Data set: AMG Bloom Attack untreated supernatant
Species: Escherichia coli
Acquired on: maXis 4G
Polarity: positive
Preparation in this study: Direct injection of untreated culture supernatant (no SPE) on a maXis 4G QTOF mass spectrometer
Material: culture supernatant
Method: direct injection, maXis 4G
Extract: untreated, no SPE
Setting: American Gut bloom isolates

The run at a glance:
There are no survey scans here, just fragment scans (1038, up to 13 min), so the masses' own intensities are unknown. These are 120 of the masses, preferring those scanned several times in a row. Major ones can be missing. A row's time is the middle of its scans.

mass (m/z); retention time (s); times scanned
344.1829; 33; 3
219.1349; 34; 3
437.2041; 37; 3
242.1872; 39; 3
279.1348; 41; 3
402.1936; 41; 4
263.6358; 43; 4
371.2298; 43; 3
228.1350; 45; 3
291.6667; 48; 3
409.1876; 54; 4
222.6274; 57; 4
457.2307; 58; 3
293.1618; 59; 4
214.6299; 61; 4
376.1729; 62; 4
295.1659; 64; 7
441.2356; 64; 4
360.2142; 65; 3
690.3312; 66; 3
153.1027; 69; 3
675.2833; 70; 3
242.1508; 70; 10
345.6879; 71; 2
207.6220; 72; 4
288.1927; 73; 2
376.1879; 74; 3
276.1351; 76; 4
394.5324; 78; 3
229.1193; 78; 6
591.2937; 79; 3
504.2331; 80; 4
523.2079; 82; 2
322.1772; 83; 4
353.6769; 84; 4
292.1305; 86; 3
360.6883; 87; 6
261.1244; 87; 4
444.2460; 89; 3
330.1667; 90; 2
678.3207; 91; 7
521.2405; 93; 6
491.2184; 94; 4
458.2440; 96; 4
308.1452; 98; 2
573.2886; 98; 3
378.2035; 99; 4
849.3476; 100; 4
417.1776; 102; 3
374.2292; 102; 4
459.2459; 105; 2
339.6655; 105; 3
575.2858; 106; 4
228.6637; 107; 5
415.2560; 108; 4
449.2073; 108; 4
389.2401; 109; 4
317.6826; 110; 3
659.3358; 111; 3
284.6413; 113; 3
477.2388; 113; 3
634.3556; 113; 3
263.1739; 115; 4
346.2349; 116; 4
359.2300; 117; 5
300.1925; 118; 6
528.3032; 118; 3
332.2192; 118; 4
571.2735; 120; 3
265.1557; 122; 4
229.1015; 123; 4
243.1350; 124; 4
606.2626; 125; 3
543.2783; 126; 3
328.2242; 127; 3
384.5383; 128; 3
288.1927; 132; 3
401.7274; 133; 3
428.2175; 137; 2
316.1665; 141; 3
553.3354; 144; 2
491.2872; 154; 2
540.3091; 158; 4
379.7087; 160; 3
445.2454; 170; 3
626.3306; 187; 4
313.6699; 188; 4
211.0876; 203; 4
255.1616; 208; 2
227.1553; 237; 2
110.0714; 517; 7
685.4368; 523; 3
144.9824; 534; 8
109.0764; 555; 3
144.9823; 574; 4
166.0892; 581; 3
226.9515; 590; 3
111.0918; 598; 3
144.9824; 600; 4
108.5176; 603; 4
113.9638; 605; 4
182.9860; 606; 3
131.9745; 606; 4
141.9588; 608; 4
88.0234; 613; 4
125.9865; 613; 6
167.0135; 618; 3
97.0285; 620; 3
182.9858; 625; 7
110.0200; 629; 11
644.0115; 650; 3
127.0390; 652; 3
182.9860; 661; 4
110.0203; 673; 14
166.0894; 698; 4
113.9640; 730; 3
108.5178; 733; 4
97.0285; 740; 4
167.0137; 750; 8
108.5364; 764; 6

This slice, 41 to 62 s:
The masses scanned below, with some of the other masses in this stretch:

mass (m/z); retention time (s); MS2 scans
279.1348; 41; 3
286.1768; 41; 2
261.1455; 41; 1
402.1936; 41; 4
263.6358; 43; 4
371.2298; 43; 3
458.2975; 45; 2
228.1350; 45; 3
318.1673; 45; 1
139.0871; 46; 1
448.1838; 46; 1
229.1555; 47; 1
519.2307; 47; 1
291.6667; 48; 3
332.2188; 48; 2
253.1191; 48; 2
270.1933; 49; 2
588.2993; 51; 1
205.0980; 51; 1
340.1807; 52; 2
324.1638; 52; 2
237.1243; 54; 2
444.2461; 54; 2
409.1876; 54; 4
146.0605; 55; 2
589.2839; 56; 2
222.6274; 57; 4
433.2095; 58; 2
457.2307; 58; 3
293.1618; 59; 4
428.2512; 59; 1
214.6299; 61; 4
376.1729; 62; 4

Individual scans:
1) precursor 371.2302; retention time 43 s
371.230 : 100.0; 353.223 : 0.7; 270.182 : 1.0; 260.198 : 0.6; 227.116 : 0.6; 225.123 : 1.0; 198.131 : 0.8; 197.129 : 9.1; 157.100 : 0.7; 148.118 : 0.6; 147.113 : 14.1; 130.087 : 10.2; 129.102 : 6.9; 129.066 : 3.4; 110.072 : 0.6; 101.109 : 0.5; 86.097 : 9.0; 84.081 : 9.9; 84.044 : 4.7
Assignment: Level 3: related to the [M+H]+ ion of PyroGlu-Pro-Lys, NCCCCC(NC(=O)C1CCCN1C(=O)C1CCC(=O)N1)C(=O)O, with +CH4 (+16.0313 Da). Formula C17H30N4O5, [M+H]+. Treat the relationship as a lead only.
Peak formulas, by exact mass: 84.044: C4H6NO+ | 84.081: C5H10N+ | 86.097: C5H12N+ | 129.102: C6H13N2O+ | 130.087: C6H12NO2+ | 147.113: C6H15N2O2+ | 197.129: C10H17N2O2+ | 225.123: C11H17N2O3+ | 260.198: C12H26N3O3+ | 371.230: C17H31N4O5+ (precursor)

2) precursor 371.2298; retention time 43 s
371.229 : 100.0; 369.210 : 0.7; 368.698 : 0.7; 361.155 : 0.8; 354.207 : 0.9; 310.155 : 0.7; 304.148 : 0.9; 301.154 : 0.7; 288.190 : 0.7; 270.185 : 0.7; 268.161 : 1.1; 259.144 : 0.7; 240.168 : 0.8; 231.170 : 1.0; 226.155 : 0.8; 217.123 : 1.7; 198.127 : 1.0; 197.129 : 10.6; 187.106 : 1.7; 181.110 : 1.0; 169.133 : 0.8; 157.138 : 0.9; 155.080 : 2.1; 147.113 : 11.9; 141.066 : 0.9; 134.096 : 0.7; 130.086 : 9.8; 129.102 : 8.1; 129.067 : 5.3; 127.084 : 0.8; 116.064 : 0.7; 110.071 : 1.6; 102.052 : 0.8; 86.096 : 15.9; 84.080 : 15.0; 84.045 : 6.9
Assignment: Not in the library, but it fragments like PyroGlu-Pro-Lys (NCCCCC(NC(=O)C1CCCN1C(=O)C1CCC(=O)N1)C(=O)O) offset by +16.0313 = +CH4. That gives C17H30N4O5 ([M+H]+). Treat the relationship as a lead only.
Peak formulas, by exact mass: 84.045: C4H6NO+ | 84.080: C5H10N+ | 86.096: C5H12N+ | 129.102: C6H13N2O+ | 130.086: C6H12NO2+ | 147.113: C6H15N2O2+ | 197.129: C10H17N2O2+ | 226.155: C11H20N3O2+ | 371.229: C17H31N4O5+ (precursor)

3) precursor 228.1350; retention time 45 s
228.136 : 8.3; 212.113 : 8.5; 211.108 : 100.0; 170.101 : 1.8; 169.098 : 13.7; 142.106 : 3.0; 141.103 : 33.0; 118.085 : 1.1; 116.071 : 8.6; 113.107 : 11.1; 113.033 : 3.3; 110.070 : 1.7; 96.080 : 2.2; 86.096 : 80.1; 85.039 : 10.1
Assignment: Ion C10H18N3O3+, likely [M+H]+ of C10H17N3O3; structure open. Class: Carboxylic acids and derivatives.
Chance of each structure for C10H17N3O3 [M+H]+: Cordycedipeptide A, CCC(C)C1NC(=O)C(CC(N)=O)NC1=O (0.39) | CC(C)CC1NC(=O)C(CC(N)=O)NC1=O (0.20) | something else (0.41)
Peak formulas, by exact mass: 85.039: C3H5N2O+ | 86.096: C5H12N+ | 113.107: C6H13N2+ | 116.071: C5H10NO2+ | 141.103: C7H13N2O+ (C3H5NO2 lost) | 169.098: C8H13N2O2+ (C2H5NO lost) | 211.108: C10H15N2O3+ (NH3 lost) | 228.136: C10H18N3O3+ (precursor)

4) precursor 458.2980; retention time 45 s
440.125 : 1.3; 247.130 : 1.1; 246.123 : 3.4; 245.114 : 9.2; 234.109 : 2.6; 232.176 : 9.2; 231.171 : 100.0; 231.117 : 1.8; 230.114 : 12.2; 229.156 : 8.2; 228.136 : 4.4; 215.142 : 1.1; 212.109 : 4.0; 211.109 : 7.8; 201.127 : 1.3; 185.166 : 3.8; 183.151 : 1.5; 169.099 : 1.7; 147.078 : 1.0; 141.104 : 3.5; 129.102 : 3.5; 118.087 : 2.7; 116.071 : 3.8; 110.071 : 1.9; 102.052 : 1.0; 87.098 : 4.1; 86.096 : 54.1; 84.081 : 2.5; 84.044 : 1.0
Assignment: Ion formula C21H40N5O6+; adduct and structure open.
Peak formulas, by exact mass: 86.096: C5H12N+ | 211.109: C10H15N2O3+ | 212.109: C14H14NO+ | 228.136: C10H18N3O3+ | 229.156: C11H21N2O3+ | 230.114: C9H16N3O4+ | 231.171: C11H23N2O3+ | 245.114: C10H17N2O5+

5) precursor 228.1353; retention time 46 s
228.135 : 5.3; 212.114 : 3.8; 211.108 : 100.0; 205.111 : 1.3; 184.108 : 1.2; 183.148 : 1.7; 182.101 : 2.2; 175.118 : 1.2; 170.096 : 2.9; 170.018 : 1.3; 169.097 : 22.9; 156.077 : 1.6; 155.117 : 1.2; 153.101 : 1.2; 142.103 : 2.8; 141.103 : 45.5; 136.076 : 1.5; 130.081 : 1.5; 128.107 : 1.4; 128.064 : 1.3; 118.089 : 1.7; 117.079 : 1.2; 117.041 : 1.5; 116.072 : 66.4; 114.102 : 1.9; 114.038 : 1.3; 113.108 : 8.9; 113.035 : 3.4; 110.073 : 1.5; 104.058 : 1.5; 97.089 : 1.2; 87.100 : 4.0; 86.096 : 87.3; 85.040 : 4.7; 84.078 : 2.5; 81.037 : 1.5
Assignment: Ion C10H18N3O3+, likely [M+H]+ of C10H17N3O3; structure open. Class: Carboxylic acids and derivatives.
Chance of each structure for C10H17N3O3 [M+H]+: CC(C)CC1NC(=O)C(CC(N)=O)NC1=O (0.30) | Cordycedipeptide A, CCC(C)C1NC(=O)C(CC(N)=O)NC1=O (0.12) | something else (0.58)
Peak formulas, by exact mass: 85.040: C3H5N2O+ | 86.096: C5H12N+ | 113.108: C6H13N2+ | 116.072: C5H10NO2+ | 141.103: C7H13N2O+ (C3H5NO2 lost) | 169.097: C8H13N2O2+ (C2H5NO lost) | 211.108: C10H15N2O3+ (NH3 lost) | 228.135: C10H18N3O3+ (precursor)

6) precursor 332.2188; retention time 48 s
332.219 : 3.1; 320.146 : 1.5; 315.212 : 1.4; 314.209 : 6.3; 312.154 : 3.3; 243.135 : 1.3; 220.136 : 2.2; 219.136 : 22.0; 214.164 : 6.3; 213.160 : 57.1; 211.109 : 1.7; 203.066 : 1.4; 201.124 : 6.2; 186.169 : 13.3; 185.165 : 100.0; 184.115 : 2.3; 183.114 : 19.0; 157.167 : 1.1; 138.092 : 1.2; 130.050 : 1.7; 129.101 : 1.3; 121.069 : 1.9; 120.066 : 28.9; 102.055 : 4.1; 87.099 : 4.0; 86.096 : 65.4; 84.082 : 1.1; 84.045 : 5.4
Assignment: Ion C15H30N3O5+, likely [M+H]+ of C15H29N3O5; structure open. Class: Polypeptides.
Chance of each structure for C15H29N3O5 [M+H]+: Ile-Val-Thr, CCC(C)C(N)C(=O)NC(C(=O)NC(C(=O)O)C(C)O)C(C)C (0.26) | Leu-Val-Thr, CC(C)CC(N)C(=O)NC(C(=O)NC(C(=O)O)C(C)O)C(C)C (0.21) | something else (0.53)
Peak formulas, by exact mass: 84.045: C4H6NO+ | 86.096: C5H12N+ | 102.055: C4H8NO2+ | 120.066: C4H10NO3+ | 183.114: C9H15N2O2+ | 185.165: C10H21N2O+ | 201.124: C9H17N2O3+ | 213.160: C11H21N2O2+ | 219.136: C9H19N2O4+ | 314.209: C15H28N3O4+ (H2O lost) | 332.219: C15H30N3O5+ (precursor)

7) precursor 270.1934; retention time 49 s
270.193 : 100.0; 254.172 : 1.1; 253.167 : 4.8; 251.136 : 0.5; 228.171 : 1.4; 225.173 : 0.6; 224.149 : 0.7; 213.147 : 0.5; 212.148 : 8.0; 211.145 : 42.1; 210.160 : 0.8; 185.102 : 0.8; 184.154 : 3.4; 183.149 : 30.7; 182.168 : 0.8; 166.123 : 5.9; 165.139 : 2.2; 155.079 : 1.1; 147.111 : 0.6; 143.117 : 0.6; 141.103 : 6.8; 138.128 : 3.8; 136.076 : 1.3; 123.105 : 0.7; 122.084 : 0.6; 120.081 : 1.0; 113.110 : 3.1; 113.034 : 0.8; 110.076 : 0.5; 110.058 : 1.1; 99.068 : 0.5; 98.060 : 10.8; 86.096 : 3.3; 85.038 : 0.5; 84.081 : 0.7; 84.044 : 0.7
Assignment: Ion C12H24N5O2+, likely [M+H]+ of C12H23N5O2; structure open. Class: Carboxylic acids and derivatives.
Chance of each structure for C12H23N5O2 [M+H]+: cyclo(L-Leu-Arg), CC(C)CC1NC(=O)C(CCCNC(=N)N)NC1=O (0.44) | CCC(C)C1NC(=O)C(CCCNC(=N)N)NC1=O (in silico) (0.07) | something else (0.49)
Peak formulas, by exact mass: 86.096: C5H12N+ | 98.060: C5H8NO+ | 138.128: C9H16N+ | 141.103: C7H13N2O+ | 165.139: C10H17N2+ | 166.123: C10H16NO+ | 183.149: C10H19N2O+ (C2H5N3O lost) | 211.145: C11H19N2O2+ (CH5N3 lost) | 253.167: C12H21N4O2+ (NH3 lost) | 270.193: C12H24N5O2+ (precursor)

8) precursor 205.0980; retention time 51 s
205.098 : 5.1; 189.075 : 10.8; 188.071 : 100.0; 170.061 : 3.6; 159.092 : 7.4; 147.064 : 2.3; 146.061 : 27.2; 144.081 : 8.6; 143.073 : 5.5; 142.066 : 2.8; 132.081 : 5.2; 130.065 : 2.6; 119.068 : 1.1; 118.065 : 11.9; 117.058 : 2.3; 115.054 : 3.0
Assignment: [M+H]+ of Tryptophan (C11H12N2O2); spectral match. NC(Cc1c[nH]c2ccccc12)C(=O)O Ambiguous: O=C(O)CNCc1c[nH]c2ccccc12 fits too.
Peak formulas, by exact mass: 115.054: C9H7+ (C2H6N2O2 lost) | 118.065: C8H8N+ (C3H5NO2 lost) | 130.065: C9H8N+ (C2H5NO2 lost) | 132.081: C9H10N+ (C2H3NO2 lost) | 142.066: C10H8N+ (CH5NO2 lost) | 144.081: C10H10N+ (CH3NO2 lost) | 146.061: C9H8NO+ (C2H5NO lost) | 159.092: C10H11N2+ (CH2O2 lost) | 170.061: C11H8NO+ (H2O + NH3 lost) | 188.071: C11H10NO2+ (NH3 lost) | 205.098: C11H13N2O2+ (precursor)

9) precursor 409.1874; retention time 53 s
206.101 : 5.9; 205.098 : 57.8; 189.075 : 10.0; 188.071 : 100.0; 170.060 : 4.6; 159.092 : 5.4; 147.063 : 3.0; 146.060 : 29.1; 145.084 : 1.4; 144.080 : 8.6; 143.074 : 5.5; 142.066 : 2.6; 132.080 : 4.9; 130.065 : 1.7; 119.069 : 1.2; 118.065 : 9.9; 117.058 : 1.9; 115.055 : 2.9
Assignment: Comes out with scan 8, and the two masses fit one molecule, C11H12N2O2, as [M+H]+ there and [2M+H]+ here. The ion is then C22H25N4O4+.
Peak formulas, by exact mass: 118.065: C8H8N+ | 132.080: C9H10N+ | 146.060: C9H8NO+ | 159.092: C10H11N2+ | 170.060: C11H8NO+ | 188.071: C11H10NO2+ | 205.098: C11H13N2O2+

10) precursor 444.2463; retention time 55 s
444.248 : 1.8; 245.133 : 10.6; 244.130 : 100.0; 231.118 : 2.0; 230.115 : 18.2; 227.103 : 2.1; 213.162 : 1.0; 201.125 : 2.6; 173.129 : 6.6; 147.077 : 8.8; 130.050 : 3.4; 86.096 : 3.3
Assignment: Ion C19H34N5O7+, likely [M+H]+ of C19H33N5O7; structure open.
Chance of each structure for C19H33N5O7 [M+H]+: CCC(C)C(NC(=O)C(N)CO)C(=O)N1CCCC1C(=O)NC(CCC(N)=O)C(=O)O (in silico) (0.13) | CC(C)CC(NC(=O)C(N)CO)C(=O)N1CCCC1C(=O)NC(CCC(N)=O)C(=O)O (in silico) (0.06) | something else (0.81)
Peak formulas, by exact mass: 147.077: C5H11N2O3+ | 173.129: C8H17N2O2+ | 230.115: C9H16N3O4+ | 244.130: C10H18N3O4+ | 444.248: C19H34N5O7+ (precursor)

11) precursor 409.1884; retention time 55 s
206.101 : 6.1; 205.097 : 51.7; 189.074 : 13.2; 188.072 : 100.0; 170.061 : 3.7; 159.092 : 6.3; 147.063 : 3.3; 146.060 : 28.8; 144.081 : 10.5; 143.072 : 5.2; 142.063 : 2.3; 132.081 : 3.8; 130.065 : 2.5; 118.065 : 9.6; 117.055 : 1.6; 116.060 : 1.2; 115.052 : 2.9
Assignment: Comes out with scan 8, and the two masses fit one molecule, C11H12N2O2, as [M+H]+ there and [2M+H]+ here. So this ion is probably C22H25N4O4+.
Peak formulas, by exact mass: 118.065: C8H8N+ | 144.081: C10H10N+ | 146.060: C9H8NO+ | 159.092: C10H11N2+ | 188.072: C11H10NO2+ | 205.097: C11H13N2O2+

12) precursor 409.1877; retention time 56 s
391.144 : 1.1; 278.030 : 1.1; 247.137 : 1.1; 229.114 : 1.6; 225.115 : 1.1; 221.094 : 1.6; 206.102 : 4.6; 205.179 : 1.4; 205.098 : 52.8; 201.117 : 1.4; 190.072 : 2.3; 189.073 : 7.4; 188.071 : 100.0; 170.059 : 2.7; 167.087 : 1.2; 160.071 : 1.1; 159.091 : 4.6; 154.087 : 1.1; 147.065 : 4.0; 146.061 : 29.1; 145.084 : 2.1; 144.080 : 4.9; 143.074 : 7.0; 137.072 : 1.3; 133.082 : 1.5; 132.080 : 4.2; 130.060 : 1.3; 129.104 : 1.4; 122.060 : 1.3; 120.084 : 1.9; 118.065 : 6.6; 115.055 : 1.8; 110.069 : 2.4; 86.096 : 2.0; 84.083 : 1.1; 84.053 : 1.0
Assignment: Comes out with scan 8, and together they fit one molecule, C11H12N2O2, as [M+H]+ there and [2M+H]+ here. The ion is then C22H25N4O4+.
Peak formulas, by exact mass: 118.065: C8H8N+ | 146.061: C9H8NO+ | 188.071: C11H10NO2+ | 205.098: C11H13N2O2+

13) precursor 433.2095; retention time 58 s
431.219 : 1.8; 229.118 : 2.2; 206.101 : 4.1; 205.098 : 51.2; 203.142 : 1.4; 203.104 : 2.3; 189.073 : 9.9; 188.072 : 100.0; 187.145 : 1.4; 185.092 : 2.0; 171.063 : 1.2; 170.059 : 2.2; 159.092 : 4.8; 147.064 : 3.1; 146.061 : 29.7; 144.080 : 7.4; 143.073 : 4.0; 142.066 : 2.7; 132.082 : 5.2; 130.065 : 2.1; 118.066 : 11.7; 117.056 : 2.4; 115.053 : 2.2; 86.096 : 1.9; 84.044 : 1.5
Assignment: Ion C21H29N4O6+, likely [M+H]+ of C21H28N4O6; structure open.
Peak formulas, by exact mass: 118.066: C8H8N+ | 132.082: C9H10N+ | 146.061: C9H8NO+ | 159.092: C10H11N2+ | 188.072: C11H10NO2+ | 205.098: C11H13N2O2+

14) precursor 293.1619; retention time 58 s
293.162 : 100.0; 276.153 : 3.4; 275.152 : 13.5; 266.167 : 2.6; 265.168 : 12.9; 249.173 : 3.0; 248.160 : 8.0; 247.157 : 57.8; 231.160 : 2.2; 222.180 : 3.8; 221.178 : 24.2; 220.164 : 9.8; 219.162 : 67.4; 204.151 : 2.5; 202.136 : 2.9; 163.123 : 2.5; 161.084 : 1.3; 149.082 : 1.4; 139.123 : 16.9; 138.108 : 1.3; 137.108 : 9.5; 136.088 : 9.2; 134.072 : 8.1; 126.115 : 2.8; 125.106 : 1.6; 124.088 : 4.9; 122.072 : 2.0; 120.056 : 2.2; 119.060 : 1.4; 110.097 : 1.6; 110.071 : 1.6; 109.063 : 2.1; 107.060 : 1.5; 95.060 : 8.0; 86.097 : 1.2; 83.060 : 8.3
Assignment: Ion formula C14H21N4O3+; adduct and structure open. Class: Carboxylic acids and derivatives.
Chance of each structure for C14H20N4O3 [M+H]+: CC(C)CC1NC=CN(C(Cc2cnc[nH]2)C(=O)O)C1=O (in silico) (0.10) | something else (0.90)
Peak formulas, by exact mass: 83.060: C4H7N2+ | 95.060: C5H7N2+ | 124.088: C6H10N3+ | 134.072: C7H8N3+ | 136.088: C7H10N3+ | 137.108: C8H13N2+ | 139.123: C8H15N2+ | 219.162: C12H19N4+ (C2H2O3 lost) | 221.178: C12H21N4+ (C2O3 lost) | 247.157: C13H19N4O+ (CH2O2 lost) | 249.173: C13H21N4O+ (CO2 lost) | 265.168: C13H21N4O2+ (CO lost) | 275.152: C14H19N4O2+ (H2O lost) | 293.162: C14H21N4O3+ (precursor)

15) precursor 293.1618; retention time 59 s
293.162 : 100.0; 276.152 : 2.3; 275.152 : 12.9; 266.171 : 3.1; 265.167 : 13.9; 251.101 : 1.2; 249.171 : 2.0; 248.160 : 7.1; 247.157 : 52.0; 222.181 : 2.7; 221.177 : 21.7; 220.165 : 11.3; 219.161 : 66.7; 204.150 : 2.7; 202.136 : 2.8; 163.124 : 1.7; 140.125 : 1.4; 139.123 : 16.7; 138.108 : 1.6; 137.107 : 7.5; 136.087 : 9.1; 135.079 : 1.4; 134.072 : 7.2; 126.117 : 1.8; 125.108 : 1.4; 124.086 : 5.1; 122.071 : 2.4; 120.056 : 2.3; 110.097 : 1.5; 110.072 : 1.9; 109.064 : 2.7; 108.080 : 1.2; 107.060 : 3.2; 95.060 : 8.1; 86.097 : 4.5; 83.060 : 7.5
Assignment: Ion formula C14H21N4O3+; adduct and structure open. Class: Carboxylic acids and derivatives.
Chance of each structure for C14H20N4O3 [M+H]+: CC(C)CC1NC=CN(C(Cc2cnc[nH]2)C(=O)O)C1=O (in silico) (0.10) | something else (0.90)
Peak formulas, by exact mass: 83.060: C4H7N2+ | 86.097: C5H12N+ | 95.060: C5H7N2+ | 107.060: C6H7N2+ | 124.086: C6H10N3+ | 134.072: C7H8N3+ | 136.087: C7H10N3+ | 137.107: C8H13N2+ | 139.123: C8H15N2+ | 202.136: C12H16N3+ (C2H5NO3 lost) | 204.150: C12H18N3+ (C2H3NO3 lost) | 219.161: C12H19N4+ (C2H2O3 lost) | 221.177: C12H21N4+ (C2O3 lost) | 247.157: C13H19N4O+ (CH2O2 lost) | 265.167: C13H21N4O2+ (CO lost) | 275.152: C14H19N4O2+ (H2O lost) | 293.162: C14H21N4O3+ (precursor)

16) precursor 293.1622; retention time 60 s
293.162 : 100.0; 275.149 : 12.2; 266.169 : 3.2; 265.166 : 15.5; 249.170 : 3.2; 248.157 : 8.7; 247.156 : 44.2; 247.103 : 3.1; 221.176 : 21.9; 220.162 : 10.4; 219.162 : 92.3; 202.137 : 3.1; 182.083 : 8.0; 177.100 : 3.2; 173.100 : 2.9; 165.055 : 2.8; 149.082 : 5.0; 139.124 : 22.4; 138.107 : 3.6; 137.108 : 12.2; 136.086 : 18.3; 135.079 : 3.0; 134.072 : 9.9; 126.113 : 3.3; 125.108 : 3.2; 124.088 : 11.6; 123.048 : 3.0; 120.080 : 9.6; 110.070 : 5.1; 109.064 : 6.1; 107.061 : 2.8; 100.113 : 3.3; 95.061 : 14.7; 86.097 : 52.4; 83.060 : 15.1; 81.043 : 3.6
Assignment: Ion formula C14H21N4O3+; adduct and structure open.
Chance of each structure for C14H20N4O3 [M+H]+: CC(C)CC1NC=CN(C(Cc2cnc[nH]2)C(=O)O)C1=O (in silico) (0.10) | something else (0.90)
Peak formulas, by exact mass: 83.060: C4H7N2+ | 86.097: C5H12N+ | 95.061: C5H7N2+ | 109.064: C7H9O+ | 124.088: C6H10N3+ | 134.072: C7H8N3+ | 137.108: C8H13N2+ | 139.124: C8H15N2+ | 149.082: C7H9N4+ | 219.162: C12H19N4+ (C2H2O3 lost) | 221.176: C12H21N4+ (C2O3 lost) | 247.156: C13H19N4O+ (CH2O2 lost) | 265.166: C13H21N4O2+ (CO lost) | 293.162: C14H21N4O3+ (precursor)

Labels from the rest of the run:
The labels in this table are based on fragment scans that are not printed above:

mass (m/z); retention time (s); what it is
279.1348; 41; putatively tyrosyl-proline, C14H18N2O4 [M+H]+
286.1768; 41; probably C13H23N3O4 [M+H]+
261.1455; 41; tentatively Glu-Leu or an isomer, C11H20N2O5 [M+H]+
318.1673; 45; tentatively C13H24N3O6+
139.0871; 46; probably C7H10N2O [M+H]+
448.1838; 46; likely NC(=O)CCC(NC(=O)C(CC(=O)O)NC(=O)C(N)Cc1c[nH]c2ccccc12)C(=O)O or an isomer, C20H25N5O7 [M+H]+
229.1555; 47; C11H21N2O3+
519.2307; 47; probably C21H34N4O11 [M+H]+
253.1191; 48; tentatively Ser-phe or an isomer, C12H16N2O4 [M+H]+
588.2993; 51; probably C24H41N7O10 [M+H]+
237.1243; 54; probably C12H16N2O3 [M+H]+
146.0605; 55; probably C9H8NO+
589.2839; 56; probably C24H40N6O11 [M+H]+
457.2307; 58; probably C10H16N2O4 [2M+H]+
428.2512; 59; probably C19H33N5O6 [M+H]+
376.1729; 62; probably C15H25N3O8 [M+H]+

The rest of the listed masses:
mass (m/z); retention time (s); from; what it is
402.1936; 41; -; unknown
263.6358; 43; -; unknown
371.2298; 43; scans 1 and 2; probably C17H30N4O5 [M+H]+
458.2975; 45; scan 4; C21H40N5O6+
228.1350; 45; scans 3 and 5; probably C10H17N3O3 [M+H]+
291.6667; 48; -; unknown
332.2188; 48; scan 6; probably C15H29N3O5 [M+H]+
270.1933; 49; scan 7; probably C12H23N5O2 [M+H]+
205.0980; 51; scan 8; putatively Tryptophan or an isomer, C11H12N2O2 [M+H]+
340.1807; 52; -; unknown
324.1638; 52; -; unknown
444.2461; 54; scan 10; probably C19H33N5O7 [M+H]+
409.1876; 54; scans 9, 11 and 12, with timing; probably [2M+H]+ of the molecule that gives 205.0980 (putatively Tryptophan or an isomer)
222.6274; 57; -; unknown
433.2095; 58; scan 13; probably C21H28N4O6 [M+H]+
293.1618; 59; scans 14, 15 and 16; C14H21N4O3+
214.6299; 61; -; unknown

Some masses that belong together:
- At 51 s, 2 masses probably come from one molecule, putatively Tryptophan or an isomer (C11H12N2O2): 205.0980 [M+H]+ and 409.1876 [2M+H]+.